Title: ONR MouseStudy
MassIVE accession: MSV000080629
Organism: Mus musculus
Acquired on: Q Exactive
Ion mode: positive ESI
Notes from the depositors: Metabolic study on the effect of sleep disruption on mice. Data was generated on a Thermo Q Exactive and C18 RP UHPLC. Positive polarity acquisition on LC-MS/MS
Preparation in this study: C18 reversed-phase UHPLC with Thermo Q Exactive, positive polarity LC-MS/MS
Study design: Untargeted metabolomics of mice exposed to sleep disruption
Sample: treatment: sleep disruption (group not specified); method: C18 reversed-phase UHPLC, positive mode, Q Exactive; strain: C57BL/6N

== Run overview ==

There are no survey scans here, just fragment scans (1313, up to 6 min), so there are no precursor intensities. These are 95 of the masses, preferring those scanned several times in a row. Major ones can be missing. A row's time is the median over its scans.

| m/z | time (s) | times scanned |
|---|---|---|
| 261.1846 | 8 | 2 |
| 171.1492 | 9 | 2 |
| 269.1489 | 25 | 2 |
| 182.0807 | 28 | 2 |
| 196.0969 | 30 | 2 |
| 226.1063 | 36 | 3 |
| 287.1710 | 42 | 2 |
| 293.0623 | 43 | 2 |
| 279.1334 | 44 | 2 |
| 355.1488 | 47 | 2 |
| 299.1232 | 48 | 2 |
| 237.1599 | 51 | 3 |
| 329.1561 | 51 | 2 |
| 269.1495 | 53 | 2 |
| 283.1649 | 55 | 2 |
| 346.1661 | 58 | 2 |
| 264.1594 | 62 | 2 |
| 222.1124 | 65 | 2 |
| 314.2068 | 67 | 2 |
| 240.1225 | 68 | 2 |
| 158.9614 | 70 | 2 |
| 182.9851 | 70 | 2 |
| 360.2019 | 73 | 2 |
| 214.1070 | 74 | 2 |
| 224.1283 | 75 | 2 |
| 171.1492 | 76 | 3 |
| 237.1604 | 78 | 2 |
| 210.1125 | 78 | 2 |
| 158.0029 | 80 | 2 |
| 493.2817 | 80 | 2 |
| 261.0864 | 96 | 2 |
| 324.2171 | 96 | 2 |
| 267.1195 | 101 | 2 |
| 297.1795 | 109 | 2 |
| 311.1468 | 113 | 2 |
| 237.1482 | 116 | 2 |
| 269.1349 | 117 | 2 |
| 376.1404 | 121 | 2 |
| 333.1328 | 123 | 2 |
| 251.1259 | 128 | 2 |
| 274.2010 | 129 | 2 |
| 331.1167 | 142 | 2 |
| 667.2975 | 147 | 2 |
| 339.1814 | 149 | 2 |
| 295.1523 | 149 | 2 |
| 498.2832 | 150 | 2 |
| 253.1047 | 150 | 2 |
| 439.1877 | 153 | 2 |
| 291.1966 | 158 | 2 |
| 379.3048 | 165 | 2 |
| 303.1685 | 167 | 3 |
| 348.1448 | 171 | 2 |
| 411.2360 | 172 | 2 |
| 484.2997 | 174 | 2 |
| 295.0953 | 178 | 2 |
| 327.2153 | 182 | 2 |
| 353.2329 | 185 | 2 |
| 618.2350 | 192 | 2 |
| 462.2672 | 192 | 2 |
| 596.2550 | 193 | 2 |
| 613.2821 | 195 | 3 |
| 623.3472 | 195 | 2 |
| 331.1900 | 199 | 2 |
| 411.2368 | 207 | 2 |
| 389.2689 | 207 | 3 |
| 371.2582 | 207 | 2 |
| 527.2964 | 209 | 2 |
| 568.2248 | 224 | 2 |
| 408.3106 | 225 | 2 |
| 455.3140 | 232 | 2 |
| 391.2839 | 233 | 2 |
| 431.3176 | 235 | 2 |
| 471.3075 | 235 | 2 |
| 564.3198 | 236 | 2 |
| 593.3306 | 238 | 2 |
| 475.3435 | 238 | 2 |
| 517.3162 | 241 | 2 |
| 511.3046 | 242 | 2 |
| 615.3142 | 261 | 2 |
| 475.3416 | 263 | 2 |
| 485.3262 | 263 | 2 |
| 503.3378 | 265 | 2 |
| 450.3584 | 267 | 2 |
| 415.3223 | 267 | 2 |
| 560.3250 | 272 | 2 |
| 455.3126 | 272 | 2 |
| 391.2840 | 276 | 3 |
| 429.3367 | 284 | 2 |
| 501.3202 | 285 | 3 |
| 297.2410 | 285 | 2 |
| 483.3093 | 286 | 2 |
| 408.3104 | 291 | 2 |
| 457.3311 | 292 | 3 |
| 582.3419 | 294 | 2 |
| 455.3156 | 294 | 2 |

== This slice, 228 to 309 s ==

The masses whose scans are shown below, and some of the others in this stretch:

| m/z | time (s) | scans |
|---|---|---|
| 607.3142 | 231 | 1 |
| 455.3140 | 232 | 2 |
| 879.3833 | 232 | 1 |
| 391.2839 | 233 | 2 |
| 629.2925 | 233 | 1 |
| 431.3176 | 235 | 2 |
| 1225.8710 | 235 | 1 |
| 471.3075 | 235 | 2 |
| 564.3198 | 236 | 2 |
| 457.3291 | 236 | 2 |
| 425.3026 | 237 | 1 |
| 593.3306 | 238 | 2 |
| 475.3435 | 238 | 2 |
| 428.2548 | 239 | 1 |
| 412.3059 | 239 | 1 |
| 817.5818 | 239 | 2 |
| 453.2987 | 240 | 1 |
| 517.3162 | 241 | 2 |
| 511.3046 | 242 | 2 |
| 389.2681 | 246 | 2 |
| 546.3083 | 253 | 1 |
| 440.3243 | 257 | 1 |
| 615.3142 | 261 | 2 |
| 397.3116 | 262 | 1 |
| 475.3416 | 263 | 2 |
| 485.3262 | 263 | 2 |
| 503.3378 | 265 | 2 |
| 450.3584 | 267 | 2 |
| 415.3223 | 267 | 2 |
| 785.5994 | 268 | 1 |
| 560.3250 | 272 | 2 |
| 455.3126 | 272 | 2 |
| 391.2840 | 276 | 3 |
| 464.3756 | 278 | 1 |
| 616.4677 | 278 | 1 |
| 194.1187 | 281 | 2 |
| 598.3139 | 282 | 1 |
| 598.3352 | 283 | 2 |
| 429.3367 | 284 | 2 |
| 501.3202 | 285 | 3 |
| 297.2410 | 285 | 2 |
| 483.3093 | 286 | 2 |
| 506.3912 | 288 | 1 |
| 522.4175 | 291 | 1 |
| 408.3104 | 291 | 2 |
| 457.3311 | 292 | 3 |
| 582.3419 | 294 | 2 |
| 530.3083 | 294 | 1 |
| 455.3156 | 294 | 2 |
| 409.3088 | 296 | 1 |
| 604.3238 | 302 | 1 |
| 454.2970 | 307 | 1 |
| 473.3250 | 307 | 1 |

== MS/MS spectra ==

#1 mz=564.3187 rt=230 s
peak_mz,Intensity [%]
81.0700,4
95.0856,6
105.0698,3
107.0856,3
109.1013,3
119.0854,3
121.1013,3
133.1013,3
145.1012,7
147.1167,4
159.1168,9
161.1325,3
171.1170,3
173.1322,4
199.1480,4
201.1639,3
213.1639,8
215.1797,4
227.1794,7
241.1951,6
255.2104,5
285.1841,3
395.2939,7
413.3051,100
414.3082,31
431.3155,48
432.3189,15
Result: Ion C27H50NO9S+, likely [M+NH4]+ of C27H46O9S; structure open.

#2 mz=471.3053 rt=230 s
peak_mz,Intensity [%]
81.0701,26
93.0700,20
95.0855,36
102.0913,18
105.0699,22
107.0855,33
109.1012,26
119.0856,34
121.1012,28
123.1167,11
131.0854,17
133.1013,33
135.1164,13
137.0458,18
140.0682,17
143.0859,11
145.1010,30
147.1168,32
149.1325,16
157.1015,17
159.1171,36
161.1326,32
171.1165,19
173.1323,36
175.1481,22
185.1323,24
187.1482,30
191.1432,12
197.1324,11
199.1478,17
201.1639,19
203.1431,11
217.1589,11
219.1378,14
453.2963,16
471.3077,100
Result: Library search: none. Tentative formulas, best first: C24H43N2O7+, score 0.54. Top candidate: [M+H]+ of C24H42N2O7. If C24H43N2O7+: fragment formulas: 453.2963 C24H41N2O6+, 219.1378 C14H19O2+, 217.1589 C15H21O+, 203.1431 C14H19O+, 201.1639 C15H21+, 199.1478 C15H19+, 197.1324 C15H17+, 191.1432 C13H19O+, 187.1482 C14H19+, 185.1323 C14H17+, 175.1481 C13H19+, 173.1323 C13H17+, 171.1165 C13H15+, 161.1326 C12H17+, 159.1171 C12H15+, 157.1015 C12H13+, 149.1325 C11H17+, 147.1168 C11H15+, 145.1010 C11H13+, 143.0859 C11H11+, 135.1164 C10H15+, 131.0854 C10H11+, 123.1167 C9H15+, 119.0856 C9H11+, 109.1012 C8H13+, 107.0855 C8H11+, 105.0699 C8H9+, 102.0913 C5H12NO+, 95.0855 C7H11+, 93.0700 C7H9+, 81.0701 C6H9+. Losses from the precursor: H2O to 453.2963.

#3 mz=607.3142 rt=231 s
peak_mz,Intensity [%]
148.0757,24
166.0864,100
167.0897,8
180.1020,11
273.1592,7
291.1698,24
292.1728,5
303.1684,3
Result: Best ion formula, uncertain: C33H43N4O7+. (p = 0.88).
Peak assignments:
- 148.0757 C9H10NO+
- 166.0864 C9H12NO2+
- 180.1020 C10H14NO2+
- 273.1592 C16H21N2O2+
- 291.1698 C16H23N2O3+

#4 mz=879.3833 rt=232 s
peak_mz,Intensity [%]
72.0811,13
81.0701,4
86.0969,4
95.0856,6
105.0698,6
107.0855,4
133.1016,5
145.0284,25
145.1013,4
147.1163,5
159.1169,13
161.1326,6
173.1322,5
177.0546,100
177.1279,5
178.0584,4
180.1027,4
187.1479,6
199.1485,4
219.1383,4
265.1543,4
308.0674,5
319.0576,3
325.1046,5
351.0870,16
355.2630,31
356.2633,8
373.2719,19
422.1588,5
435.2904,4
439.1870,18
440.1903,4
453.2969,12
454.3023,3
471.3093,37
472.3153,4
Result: Ion C48H55N4O12+, likely [M+H]+ of C48H54N4O12; structure open. A better scan would help confirm this. (p = 0.80).
Peak assignments:
- 72.0811 C4H10N+
- 81.0701 C6H9+
- 86.0969 C5H12N+
- 95.0856 C7H11+
- 105.0698 C8H9+
- 145.0284 C9H5O2+
- 145.1013 C11H13+
- 147.1163 C11H15+
- 159.1169 C12H15+
- 161.1326 C12H17+
- 173.1322 C13H17+
- 177.0546 C10H9O3+
- 177.1279 C12H17O+
- 187.1479 C14H19+
- 308.0674 C16H10N3O4+
- 325.1046 C14H17N2O7+
- 355.2630 C24H35O2+
- 422.1588 C24H24NO6+
- 439.1870 C24H27N2O6+
- 453.2969 C24H41N2O6+

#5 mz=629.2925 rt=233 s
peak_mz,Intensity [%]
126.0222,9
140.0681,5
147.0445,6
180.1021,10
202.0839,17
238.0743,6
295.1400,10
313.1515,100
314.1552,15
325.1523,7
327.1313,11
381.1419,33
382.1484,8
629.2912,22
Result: Ion C33H42N4NaO7+, likely [M+Na]+ of C33H42N4O7; structure open. (p = 0.81).
Peak assignments:
- 140.0681 C5H11NNaO2+
- 147.0445 C9H7O2+
- 180.1021 C10H14NO2+
- 202.0839 C10H13NNaO2+
- 629.2912 C33H42N4NaO7+ precursor

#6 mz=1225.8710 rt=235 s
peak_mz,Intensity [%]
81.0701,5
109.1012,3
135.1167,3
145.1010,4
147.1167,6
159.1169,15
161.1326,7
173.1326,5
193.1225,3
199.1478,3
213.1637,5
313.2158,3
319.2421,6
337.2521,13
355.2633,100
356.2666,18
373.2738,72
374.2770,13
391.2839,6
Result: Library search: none. No confident formula. By mass alone: 173.1326 C13H17+, 161.1326 C12H17+, 159.1169 C12H15+, 147.1167 C11H15+.

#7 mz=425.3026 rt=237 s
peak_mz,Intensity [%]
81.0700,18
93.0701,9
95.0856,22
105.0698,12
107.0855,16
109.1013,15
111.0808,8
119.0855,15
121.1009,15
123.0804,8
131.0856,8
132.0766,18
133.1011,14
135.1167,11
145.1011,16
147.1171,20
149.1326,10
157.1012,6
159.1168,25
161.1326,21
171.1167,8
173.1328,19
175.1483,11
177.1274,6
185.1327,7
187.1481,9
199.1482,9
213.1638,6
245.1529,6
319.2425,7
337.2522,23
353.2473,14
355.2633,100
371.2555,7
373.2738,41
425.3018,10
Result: Best ion formula, uncertain: C28H41O3+. (p = 0.74).
Peak assignments:
- 81.0700 C6H9+
- 93.0701 C7H9+
- 95.0856 C7H11+
- 105.0698 C8H9+
- 107.0855 C8H11+
- 109.1013 C8H13+
- 111.0808 C7H11O+
- 119.0855 C9H11+
- 123.0804 C8H11O+
- 131.0856 C10H11+
- 135.1167 C10H15+
- 145.1011 C11H13+
- 147.1171 C11H15+
- 149.1326 C11H17+
- 157.1012 C12H13+
- 159.1168 C12H15+
- 161.1326 C12H17+
- 171.1167 C13H15+
- 173.1328 C13H17+
- 175.1483 C13H19+
- 177.1274 C12H17O+
- 185.1327 C14H17+
- 187.1481 C14H19+
- 199.1482 C15H19+
- 213.1638 C16H21+
- 245.1529 C16H21O2+
- 319.2425 C24H31+
- 337.2522 C24H33O+ (C4H8O2 lost)
- 353.2473 C24H33O2+ (C4H8O lost)
- 355.2633 C24H35O2+ (C4H6O lost)
- 373.2738 C24H37O3+ (C4H4 lost)
- 425.3018 C28H41O3+ precursor
Structure candidates for C28H44O5 [M+H-2H2O]+, most likely first:
- CC(CCC(=O)OCC=CCO)C1CCC2C3CC(=O)C4CC(O)CCC4(C)C3CCC12C (0.13)
- CC(CCC(=O)OCC#CCO)C1CCC2C3C(O)CC4CC(O)CCC4(C)C3CCC12C (in silico) (0.03)
- none of these (0.84)

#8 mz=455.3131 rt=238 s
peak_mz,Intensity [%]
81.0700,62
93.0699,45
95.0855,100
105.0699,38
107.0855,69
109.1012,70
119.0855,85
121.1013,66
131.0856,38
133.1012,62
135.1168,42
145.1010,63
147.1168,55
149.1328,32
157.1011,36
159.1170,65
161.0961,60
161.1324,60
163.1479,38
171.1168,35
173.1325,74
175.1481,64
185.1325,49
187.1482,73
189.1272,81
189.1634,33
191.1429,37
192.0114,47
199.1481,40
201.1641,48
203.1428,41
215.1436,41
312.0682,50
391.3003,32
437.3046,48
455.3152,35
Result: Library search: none. No confident formula. Losses from the precursor: H2O to 437.3046. By mass alone: 173.1325 C13H17+, 171.1168 C13H15+, 163.1479 C12H19+, 161.1324 C12H17+, 159.1170 C12H15+, 157.1011 C12H13+, 149.1328 C11H17+, 147.1168 C11H15+, 145.1010 C11H13+, 135.1168 C10H15+, 131.0856 C10H11+, 119.0855 C9H11+, 109.1012 C8H13+, 107.0855 C8H11+, 105.0699 C8H9+, 95.0855 C7H11+, 93.0699 C7H9+, 81.0700 C6H9+.

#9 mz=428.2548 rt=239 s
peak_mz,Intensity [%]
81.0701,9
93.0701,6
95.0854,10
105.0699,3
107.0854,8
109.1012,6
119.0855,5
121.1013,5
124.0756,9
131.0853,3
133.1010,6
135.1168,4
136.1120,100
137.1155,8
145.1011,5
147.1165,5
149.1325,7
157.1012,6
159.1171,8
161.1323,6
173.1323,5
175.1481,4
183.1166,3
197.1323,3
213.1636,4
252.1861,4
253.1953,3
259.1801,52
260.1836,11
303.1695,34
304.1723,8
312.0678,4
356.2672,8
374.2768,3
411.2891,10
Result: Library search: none. Tentative formulas, best first: C24H34N3O4+, score 0.20. By mass alone: 161.1323 C12H17+, 159.1171 C12H15+, 157.1012 C12H13+, 149.1325 C11H17+, 147.1165 C11H15+, 145.1011 C11H13+, 136.1120 C9H14N+, 119.0855 C9H11+, 109.1012 C8H13+, 107.0854 C8H11+, 95.0854 C7H11+, 93.0701 C7H9+, 81.0701 C6H9+.

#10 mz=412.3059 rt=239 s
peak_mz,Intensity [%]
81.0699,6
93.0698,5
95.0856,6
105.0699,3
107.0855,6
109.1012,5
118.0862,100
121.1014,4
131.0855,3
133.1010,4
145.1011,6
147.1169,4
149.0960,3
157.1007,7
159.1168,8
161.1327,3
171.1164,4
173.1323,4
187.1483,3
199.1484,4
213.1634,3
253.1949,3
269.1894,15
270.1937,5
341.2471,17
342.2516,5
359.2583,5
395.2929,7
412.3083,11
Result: The ion is C23H42NO5+. A better scan would help confirm this. (p = 0.93).
Peak assignments:
- 81.0699 C6H9+
- 93.0698 C7H9+
- 95.0856 C7H11+
- 107.0855 C8H11+
- 109.1012 C8H13+
- 145.1011 C11H13+
- 147.1169 C11H15+
- 157.1007 C12H13+
- 159.1168 C12H15+
- 341.2471 C23H33O2+
- 359.2583 C23H35O3+ (2 H2O + NH3 lost)
- 412.3083 C23H42NO5+ precursor

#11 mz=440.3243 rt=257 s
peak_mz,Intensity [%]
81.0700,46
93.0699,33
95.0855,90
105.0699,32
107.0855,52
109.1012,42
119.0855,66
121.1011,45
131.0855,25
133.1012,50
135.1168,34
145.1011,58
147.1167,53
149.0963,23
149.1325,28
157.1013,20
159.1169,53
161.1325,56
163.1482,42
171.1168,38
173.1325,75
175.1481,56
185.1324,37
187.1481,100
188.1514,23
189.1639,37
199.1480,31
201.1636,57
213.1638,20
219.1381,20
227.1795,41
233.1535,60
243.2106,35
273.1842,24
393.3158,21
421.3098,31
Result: The ion is C29H43O3+. The selected precursor is its M+1 isotope peak. (p = 0.93)

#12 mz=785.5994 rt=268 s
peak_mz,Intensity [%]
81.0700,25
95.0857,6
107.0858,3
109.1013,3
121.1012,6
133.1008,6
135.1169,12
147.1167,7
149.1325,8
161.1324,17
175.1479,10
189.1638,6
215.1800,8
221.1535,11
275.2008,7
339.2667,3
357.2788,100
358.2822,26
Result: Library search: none. No confident formula. By mass alone: 161.1324 C12H17+, 149.1325 C11H17+, 147.1167 C11H15+, 135.1169 C10H15+, 95.0857 C7H11+, 81.0700 C6H9+.

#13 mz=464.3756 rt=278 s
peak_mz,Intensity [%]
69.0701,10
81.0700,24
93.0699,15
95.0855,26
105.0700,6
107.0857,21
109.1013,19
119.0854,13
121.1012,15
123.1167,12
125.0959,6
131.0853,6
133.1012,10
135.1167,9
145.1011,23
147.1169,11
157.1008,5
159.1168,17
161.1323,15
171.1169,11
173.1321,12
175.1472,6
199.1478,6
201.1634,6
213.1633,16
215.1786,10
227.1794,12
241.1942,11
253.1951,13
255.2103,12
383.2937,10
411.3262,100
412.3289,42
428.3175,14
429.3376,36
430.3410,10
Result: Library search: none. No confident formula. Losses from the precursor: H2O + NH3 to 429.3376. By mass alone: 173.1321 C13H17+, 171.1169 C13H15+, 161.1323 C12H17+, 159.1168 C12H15+, 157.1008 C12H13+, 147.1169 C11H15+, 145.1011 C11H13+, 135.1167 C10H15+, 131.0853 C10H11+, 123.1167 C9H15+, 119.0854 C9H11+, 109.1013 C8H13+, 107.0857 C8H11+, 105.0700 C8H9+, 95.0855 C7H11+, 93.0699 C7H9+, 81.0700 C6H9+, 69.0701 C5H9+.

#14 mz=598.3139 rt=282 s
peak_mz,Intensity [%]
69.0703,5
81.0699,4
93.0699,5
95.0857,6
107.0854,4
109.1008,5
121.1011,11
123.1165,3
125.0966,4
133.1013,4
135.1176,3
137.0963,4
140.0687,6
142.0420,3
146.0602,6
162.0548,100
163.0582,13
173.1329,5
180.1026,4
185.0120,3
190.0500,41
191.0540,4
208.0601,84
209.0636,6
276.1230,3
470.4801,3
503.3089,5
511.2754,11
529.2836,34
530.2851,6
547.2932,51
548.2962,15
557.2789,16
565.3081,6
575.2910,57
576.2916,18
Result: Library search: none. No confident formula. By mass alone: 173.1329 C13H17+, 95.0857 C7H11+, 69.0703 C5H9+.

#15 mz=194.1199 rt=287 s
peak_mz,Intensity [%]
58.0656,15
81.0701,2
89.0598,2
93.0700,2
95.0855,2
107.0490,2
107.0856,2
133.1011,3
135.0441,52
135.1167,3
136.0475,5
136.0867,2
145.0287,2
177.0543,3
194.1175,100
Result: Ion C11H16NO2+, likely [M+H]+ of C11H15NO2; structure open. (p = 0.83).
Peak assignments:
- 58.0656 C3H8N+
- 81.0701 C6H9+
- 93.0700 C7H9+
- 107.0490 C7H7O+ (C4H9NO lost)
- 135.0441 C8H7O2+ (C3H9N lost)
- 135.1167 C10H15+ (CHNO2 lost)
- 194.1175 C11H16NO2+ precursor
Structure candidates for C11H15NO2 [M+H]+, most likely first:
- Butyl 4-aminobenzoate, CCCCOC(=O)c1ccc(N)cc1 (0.34)
- pentyl pyridine-4-carboxylate, CCCCCOC(=O)c1ccncc1 (0.04)
- none of these (0.62)

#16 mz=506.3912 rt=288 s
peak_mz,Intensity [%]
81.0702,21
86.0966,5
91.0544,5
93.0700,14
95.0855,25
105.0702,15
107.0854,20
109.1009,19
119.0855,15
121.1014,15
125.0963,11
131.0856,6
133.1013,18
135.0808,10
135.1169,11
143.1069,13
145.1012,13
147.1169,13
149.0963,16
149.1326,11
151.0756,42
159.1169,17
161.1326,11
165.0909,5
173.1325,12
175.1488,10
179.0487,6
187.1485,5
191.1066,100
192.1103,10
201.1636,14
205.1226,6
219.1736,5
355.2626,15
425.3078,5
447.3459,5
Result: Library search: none. No confident formula. By mass alone: 173.1325 C13H17+, 161.1326 C12H17+, 159.1169 C12H15+, 149.1326 C11H17+, 149.0963 C10H13O+, 147.1169 C11H15+, 145.1012 C11H13+, 143.1069 C8H15O2+, 135.1169 C10H15+, 135.0808 C9H11O+, 131.0856 C10H11+, 125.0963 C8H13O+, 119.0855 C9H11+, 109.1009 C8H13+, 107.0854 C8H11+, 105.0702 C8H9+, 95.0855 C7H11+, 93.0700 C7H9+, 81.0702 C6H9+.

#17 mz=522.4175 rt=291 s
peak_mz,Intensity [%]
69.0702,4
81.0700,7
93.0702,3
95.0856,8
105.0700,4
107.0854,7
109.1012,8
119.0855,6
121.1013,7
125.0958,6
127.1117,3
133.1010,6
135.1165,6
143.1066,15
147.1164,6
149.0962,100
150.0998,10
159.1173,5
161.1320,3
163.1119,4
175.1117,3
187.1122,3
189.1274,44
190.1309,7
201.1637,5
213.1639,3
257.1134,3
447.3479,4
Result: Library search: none. Tentative formulas, best first: C31H56NO5+, score 0.26; C28H60NO5S+, score 0.08. By mass alone: 149.0962 C10H13O+, 147.1164 C11H15+, 135.1165 C10H15+, 119.0855 C9H11+, 109.1012 C8H13+, 107.0854 C8H11+, 95.0856 C7H11+, 81.0700 C6H9+.

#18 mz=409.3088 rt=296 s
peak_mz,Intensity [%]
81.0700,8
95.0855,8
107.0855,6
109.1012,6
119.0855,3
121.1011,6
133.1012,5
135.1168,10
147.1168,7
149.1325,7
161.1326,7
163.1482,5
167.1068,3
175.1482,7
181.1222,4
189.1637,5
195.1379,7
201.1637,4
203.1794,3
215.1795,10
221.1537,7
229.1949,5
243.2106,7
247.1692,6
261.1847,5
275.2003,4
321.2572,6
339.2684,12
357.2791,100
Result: Best ion formula, uncertain: C28H41O2+. Possibly formed in the source. (p = 0.79).
Peak assignments:
- 81.0700 C6H9+
- 95.0855 C7H11+
- 107.0855 C8H11+
- 109.1012 C8H13+
- 135.1168 C10H15+
- 147.1168 C11H15+
- 149.1325 C11H17+
- 161.1326 C12H17+
- 163.1482 C12H19+
- 175.1482 C13H19+
- 189.1637 C14H21+
- 195.1379 C12H19O2+
- 201.1637 C15H21+
- 215.1795 C16H23+
- 221.1537 C14H21O2+
- 229.1949 C17H25+
- 243.2106 C18H27+
- 247.1692 C16H23O2+
- 261.1847 C17H25O2+
- 275.2003 C18H27O2+
- 321.2572 C24H33+ (C4H8O2 lost)
- 339.2684 C24H35O+ (C4H6O lost)
- 357.2791 C24H37O2+ (C4H4 lost)

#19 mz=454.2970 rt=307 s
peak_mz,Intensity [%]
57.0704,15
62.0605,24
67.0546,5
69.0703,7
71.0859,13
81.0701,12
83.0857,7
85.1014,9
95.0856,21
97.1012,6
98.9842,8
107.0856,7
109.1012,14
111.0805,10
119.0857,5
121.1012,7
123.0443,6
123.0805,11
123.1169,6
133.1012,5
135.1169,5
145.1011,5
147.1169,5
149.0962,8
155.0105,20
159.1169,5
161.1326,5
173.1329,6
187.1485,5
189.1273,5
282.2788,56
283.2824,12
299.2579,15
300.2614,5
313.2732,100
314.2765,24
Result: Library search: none. Tentative formulas, best first: C28H40NO4+, score 0.10. By mass alone: 173.1329 C13H17+, 159.1169 C12H15+, 149.0962 C10H13O+, 145.1011 C11H13+, 123.1169 C9H15+, 123.0443 C7H7O2+, 119.0857 C9H11+, 109.1012 C8H13+, 107.0856 C8H11+, 97.1012 C7H13+, 95.0856 C7H11+, 85.1014 C6H13+, 83.0857 C6H11+, 81.0701 C6H9+, 71.0859 C5H11+, 69.0703 C5H9+, 67.0546 C5H7+, 62.0605 C2H8NO+, 57.0704 C4H9+.

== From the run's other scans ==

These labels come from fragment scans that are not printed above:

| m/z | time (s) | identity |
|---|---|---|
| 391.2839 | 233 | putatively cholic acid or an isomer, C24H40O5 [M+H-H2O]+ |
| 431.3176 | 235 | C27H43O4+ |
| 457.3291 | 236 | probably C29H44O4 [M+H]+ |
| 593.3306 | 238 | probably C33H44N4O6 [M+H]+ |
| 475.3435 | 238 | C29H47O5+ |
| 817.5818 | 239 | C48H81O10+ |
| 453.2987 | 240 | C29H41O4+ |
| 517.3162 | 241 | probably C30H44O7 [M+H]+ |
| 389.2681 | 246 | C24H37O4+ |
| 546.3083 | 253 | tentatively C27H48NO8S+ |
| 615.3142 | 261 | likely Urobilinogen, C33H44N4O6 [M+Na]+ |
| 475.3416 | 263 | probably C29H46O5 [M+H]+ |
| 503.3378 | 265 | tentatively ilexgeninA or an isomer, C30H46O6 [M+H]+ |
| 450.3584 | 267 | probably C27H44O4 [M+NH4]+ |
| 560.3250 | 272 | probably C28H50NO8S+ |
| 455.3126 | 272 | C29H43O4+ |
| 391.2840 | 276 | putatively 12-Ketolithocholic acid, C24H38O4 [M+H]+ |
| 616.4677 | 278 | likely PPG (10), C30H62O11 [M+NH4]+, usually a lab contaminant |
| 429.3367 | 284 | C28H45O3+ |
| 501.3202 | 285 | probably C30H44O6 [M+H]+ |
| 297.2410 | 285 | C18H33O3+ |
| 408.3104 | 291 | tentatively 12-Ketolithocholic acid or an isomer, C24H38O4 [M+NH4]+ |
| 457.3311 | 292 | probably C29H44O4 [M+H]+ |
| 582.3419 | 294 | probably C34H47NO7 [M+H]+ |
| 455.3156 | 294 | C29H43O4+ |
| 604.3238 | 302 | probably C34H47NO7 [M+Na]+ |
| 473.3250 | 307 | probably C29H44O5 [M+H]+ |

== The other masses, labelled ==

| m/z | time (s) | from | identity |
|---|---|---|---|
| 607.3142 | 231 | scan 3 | tentatively C33H43N4O7+ |
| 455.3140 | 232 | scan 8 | unknown |
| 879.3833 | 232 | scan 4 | probably C48H54N4O12 [M+H]+ |
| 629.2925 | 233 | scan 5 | probably C33H42N4O7 [M+Na]+ |
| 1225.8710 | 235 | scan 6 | unknown |
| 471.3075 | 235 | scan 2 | unknown |
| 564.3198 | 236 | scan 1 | probably C27H46O9S [M+NH4]+ |
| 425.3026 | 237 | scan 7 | tentatively C28H41O3+ |
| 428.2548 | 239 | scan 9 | unknown |
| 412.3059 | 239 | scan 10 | probably C23H42NO5+ |
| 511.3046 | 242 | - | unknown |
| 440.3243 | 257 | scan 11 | perhaps an isotope peak of C29H43O3+ |
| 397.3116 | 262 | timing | probably [M+H-2H2O]+ of the molecule that gives 450.3584 (C27H44O4) |
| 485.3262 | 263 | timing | probably [M+H-H2O]+ of the molecule that gives 503.3378 (tentatively ilexgeninA or an isomer) |
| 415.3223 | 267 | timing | probably [M+H-H2O]+ of the molecule that gives 450.3584 (C27H44O4) |
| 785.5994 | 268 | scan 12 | unknown |
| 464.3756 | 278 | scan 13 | unknown |
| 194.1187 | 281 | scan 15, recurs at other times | probably C11H15NO2 [M+H]+ (perhaps background, or a peak's tail) |
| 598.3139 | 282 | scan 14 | unknown |
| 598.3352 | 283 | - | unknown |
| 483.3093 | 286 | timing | probably [M+H-H2O]+ of the molecule that gives 501.3202 (C30H44O6) |
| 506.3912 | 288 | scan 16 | unknown |
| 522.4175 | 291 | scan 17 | unknown |
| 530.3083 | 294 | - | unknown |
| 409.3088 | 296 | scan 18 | tentatively C28H41O2+ |
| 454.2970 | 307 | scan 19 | unknown |

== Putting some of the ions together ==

- At 265 s, 2 masses probably come from one molecule, tentatively ilexgeninA or an isomer (C30H46O6): 503.3378 [M+H]+ and 485.3262 [M+H-H2O]+.
- At 267 s, 3 masses probably come from one molecule, C27H44O4: 450.3584 [M+NH4]+, 415.3223 [M+H-H2O]+ and 397.3116 [M+H-2H2O]+.
- At 285 s, 2 masses probably come from one molecule, C30H44O6: 501.3202 [M+H]+ and 483.3093 [M+H-H2O]+.